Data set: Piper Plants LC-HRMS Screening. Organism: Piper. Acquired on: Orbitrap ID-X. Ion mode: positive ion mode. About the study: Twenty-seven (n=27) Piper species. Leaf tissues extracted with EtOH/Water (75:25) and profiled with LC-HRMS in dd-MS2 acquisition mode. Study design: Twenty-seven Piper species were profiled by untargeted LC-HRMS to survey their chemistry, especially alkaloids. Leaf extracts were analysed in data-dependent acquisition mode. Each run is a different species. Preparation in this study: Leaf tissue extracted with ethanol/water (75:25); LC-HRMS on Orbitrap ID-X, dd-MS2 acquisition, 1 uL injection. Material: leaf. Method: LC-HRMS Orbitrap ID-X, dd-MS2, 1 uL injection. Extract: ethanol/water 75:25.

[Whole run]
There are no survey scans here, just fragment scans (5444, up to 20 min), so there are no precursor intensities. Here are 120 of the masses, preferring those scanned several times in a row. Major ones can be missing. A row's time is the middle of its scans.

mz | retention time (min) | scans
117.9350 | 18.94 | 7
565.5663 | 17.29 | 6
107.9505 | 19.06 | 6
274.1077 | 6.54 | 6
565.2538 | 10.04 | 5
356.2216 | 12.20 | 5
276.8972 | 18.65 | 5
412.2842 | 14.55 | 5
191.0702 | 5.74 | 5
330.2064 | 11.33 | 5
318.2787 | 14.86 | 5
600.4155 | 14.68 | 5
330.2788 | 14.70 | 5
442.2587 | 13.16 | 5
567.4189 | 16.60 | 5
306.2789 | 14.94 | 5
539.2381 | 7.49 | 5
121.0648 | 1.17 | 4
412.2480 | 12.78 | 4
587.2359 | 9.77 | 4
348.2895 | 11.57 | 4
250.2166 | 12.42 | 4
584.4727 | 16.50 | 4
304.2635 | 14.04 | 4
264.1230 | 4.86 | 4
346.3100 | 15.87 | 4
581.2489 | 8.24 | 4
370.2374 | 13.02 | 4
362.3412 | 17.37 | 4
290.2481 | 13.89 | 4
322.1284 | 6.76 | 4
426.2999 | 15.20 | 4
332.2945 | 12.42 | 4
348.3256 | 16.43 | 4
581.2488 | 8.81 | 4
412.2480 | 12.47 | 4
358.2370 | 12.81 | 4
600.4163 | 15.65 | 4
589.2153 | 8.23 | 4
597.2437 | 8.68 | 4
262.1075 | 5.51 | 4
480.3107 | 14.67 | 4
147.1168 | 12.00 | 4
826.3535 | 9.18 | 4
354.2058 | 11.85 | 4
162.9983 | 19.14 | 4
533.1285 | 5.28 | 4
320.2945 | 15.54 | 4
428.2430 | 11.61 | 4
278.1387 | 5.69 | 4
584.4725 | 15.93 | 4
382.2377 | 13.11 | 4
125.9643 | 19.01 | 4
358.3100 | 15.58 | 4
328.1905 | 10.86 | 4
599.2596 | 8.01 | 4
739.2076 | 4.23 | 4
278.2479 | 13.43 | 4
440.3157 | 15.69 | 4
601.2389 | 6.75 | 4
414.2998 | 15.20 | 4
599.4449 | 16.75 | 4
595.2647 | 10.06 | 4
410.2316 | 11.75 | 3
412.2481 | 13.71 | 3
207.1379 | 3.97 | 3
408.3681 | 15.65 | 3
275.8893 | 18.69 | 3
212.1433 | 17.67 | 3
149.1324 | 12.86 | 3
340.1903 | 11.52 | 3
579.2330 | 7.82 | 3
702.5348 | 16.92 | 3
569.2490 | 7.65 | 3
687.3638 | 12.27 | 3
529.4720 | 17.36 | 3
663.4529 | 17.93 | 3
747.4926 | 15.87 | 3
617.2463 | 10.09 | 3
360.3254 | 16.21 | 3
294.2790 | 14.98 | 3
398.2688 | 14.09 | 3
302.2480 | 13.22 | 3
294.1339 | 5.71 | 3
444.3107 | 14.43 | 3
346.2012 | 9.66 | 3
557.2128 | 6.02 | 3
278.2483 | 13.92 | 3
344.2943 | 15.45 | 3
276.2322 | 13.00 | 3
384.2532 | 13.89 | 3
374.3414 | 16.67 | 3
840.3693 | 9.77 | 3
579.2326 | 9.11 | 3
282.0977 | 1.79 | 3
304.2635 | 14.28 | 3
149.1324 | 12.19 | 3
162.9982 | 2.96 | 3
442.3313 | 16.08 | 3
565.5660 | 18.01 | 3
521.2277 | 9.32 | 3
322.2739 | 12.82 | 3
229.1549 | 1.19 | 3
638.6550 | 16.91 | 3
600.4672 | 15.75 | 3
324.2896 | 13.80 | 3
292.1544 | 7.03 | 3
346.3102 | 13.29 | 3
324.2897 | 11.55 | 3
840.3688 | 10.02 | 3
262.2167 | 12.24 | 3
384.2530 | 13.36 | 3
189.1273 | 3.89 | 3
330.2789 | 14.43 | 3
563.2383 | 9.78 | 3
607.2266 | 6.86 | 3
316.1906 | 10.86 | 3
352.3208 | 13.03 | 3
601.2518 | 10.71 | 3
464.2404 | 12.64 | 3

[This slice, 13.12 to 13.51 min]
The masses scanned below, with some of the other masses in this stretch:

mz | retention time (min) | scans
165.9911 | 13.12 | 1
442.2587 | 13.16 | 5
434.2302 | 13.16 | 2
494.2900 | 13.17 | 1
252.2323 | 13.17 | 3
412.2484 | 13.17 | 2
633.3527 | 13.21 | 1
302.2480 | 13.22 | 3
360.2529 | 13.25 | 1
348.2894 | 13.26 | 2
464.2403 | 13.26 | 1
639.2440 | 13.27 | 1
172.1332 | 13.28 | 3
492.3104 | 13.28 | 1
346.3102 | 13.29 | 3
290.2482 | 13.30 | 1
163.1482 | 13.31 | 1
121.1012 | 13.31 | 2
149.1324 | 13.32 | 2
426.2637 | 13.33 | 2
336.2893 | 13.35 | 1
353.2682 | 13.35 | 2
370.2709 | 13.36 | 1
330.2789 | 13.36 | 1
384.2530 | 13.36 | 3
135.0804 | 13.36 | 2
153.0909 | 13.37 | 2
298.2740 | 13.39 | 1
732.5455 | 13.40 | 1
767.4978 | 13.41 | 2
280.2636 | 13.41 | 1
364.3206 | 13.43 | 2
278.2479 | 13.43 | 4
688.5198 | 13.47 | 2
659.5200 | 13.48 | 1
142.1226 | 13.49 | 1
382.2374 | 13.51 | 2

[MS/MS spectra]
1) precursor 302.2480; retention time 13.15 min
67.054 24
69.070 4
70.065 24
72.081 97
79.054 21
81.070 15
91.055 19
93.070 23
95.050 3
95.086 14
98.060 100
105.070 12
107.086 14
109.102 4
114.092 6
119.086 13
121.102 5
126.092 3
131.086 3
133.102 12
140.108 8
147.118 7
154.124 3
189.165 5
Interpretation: A weak lead: FA 16:4 amide of pyrrolidine, C20H31NO, [M+H]+.

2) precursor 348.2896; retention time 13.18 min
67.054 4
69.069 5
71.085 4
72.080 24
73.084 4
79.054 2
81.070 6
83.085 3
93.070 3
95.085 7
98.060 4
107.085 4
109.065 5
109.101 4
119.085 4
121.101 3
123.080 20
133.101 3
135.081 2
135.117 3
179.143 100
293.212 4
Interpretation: Ion formula C22H38NO2+; adduct and structure open.

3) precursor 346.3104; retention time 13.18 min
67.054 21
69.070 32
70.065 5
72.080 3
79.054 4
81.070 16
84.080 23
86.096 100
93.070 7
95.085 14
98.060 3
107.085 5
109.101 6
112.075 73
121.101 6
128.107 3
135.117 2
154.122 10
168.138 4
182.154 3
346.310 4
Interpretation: Likely formula C23H39NO ([M+H]+, ion C23H40NO+). Likely class: Piperidines.

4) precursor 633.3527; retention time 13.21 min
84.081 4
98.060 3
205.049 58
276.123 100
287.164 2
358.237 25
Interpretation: Ion formula probably C37H49N2O7+.
Possible structures (probability): 0.34 CNCCC1CC=CC(c2cc(C3CCC4C(O)CC(c5c(CO)c(O)c(O)c(OC)c5CC5=CN=CC5)OC4C3)ccc2O)C1 as [M+H]+; 0.08 CCC1(Cc2ccc(OC)c(OC)c2)C=[N+]([O-])OC(OC2CCCC2(c2ccccc2)c2ccccc2)C1OC(=O)C(C)(C)C as [M+NH4]+; 0.58 something else

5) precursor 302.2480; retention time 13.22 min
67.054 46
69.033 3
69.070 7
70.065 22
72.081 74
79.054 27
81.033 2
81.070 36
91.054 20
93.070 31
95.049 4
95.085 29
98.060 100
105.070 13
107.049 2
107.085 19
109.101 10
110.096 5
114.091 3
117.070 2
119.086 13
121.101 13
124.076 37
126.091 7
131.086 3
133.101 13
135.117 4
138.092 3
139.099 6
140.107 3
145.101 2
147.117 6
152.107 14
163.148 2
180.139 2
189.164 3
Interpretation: Ion formula C20H32NO+; adduct and structure open. Likely class: Pyrrolidines.

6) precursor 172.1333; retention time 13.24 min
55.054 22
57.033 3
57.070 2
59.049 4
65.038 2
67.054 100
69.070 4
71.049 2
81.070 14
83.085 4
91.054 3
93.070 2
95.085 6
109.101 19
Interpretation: Ion formula C9H18NO2+; adduct and structure open.

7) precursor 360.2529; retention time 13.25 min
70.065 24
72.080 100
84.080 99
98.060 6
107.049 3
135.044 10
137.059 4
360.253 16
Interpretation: Likely formula C22H33NO3 ([M+H]+, ion C22H34NO3+). Likely class: Benzodioxoles.
Possible structures for C22H33NO3 [M+H]+ (probability): 0.21 11-(1,3-benzodioxol-5-yl)-1-pyrrolidin-1-ylundecan-1-one, O=C(CCCCCCCCCCc1ccc2c(c1)OCO2)N1CCCC1 (in silico); 0.79 something else

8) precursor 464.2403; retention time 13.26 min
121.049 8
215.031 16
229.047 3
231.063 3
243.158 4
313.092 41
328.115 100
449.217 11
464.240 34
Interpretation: Likely formula C26H35NO5 ([M+Na]+, ion C26H35NNaO5+). Another ion of the same compound would help confirm this.

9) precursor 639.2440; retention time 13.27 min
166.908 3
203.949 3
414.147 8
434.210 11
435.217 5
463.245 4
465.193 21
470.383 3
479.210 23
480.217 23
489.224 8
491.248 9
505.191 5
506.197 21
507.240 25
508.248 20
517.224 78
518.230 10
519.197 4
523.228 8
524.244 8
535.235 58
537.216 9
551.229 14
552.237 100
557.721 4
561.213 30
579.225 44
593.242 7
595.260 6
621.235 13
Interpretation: Likely formula C35H34N4O8 ([M+H]+, ion C35H35N4O8+). Likely class: Tetrapyrroles and derivatives.

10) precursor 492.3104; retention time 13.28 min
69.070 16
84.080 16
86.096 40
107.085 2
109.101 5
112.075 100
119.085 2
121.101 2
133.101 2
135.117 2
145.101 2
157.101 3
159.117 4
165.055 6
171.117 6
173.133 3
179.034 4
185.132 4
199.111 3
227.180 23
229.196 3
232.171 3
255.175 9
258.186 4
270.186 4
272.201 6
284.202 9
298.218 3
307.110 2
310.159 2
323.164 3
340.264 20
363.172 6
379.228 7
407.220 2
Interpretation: Ion formula probably C31H42NO4+.

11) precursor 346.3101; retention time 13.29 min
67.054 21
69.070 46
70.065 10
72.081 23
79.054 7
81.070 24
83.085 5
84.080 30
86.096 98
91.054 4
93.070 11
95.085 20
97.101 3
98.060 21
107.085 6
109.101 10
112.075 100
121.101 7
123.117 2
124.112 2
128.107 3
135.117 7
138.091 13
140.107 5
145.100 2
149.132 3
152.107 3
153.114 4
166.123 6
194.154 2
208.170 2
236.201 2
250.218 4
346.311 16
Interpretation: Likely formula C23H39NO ([M+H]+, ion C23H40NO+). Likely class: Piperidines.

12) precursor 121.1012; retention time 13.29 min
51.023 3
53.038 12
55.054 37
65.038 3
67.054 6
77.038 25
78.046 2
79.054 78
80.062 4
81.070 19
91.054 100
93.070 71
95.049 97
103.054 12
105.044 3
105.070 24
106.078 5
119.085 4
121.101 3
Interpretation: Ion formula C9H13+; adduct and structure open.

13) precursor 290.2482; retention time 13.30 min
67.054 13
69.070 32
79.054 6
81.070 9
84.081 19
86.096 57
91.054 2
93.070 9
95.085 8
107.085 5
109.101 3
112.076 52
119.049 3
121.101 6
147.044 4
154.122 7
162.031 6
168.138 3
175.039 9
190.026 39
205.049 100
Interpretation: Ion formula C19H32NO+; adduct and structure open.

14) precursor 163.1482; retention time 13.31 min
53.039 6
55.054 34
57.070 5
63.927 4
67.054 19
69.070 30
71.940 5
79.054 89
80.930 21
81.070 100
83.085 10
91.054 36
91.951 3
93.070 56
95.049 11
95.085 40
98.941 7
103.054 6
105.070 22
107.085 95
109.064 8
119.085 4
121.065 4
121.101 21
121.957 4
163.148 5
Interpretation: Ion formula C12H19+; adduct and structure open.

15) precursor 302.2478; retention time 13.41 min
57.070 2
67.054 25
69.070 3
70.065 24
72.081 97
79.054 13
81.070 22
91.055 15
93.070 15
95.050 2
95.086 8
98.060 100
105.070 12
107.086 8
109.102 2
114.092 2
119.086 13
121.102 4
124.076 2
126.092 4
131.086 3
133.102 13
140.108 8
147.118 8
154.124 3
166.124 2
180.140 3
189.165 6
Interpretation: A weak lead: FA 16:4 amide of pyrrolidine, C20H31NO, [M+H]+.

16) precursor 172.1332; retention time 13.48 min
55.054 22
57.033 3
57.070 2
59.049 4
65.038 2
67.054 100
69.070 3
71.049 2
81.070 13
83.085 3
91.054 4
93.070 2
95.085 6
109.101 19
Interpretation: Ion formula C9H18NO2+; adduct and structure open.

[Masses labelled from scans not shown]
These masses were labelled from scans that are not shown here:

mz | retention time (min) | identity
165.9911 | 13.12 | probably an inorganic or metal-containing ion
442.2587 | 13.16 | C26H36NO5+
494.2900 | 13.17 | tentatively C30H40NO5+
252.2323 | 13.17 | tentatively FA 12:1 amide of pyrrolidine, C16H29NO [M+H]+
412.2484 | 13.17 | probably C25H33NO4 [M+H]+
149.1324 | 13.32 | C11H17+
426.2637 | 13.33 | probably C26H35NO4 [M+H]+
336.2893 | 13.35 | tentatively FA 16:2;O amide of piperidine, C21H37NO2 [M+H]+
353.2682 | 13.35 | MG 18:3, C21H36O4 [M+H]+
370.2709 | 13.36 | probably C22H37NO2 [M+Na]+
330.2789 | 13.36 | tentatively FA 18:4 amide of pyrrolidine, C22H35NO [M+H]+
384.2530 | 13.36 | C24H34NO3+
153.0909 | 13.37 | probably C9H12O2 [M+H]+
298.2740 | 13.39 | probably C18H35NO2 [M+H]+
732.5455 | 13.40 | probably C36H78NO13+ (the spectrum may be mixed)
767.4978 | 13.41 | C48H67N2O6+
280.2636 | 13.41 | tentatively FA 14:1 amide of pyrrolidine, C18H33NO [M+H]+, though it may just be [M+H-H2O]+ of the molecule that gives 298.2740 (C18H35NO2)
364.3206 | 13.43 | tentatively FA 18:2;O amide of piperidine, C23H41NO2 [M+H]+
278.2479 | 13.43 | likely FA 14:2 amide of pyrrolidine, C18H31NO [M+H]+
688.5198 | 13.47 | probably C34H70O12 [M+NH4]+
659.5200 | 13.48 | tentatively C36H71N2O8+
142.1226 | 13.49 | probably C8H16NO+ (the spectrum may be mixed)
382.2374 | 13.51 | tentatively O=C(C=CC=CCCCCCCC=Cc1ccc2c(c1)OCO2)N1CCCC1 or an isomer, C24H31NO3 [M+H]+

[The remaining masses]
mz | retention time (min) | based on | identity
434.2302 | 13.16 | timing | probably [M+Na]+ of the molecule that gives 412.2484 (C25H33NO4)
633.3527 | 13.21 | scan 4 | tentatively C37H49N2O7+
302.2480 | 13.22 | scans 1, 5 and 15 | tentatively FA 16:4 amide of pyrrolidine, C20H31NO [M+H]+
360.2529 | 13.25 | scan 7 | probably C22H33NO3 [M+H]+
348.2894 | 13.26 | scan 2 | C22H38NO2+
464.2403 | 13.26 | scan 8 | probably C26H35NO5 [M+Na]+
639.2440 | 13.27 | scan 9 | probably C35H34N4O8 [M+H]+
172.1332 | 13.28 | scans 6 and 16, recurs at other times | C9H18NO2+ (perhaps background, or a peak's tail)
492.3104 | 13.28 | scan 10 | tentatively C31H42NO4+
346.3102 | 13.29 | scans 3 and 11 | probably C23H39NO [M+H]+
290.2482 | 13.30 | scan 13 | C19H32NO+
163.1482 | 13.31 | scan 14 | C12H19+
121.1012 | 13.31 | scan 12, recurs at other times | C9H13+ (perhaps background, or a peak's tail)
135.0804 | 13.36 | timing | probably [M+H-H2O]+ of the molecule that gives 153.0909 (C9H12O2)

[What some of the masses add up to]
- At 13.17 min, 2 masses probably come from one molecule, C25H33NO4: 412.2484 [M+H]+ and 434.2302 [M+Na]+.
- At 13.37 min, 2 masses probably come from one molecule, C9H12O2: 153.0909 [M+H]+ and 135.0804 [M+H-H2O]+.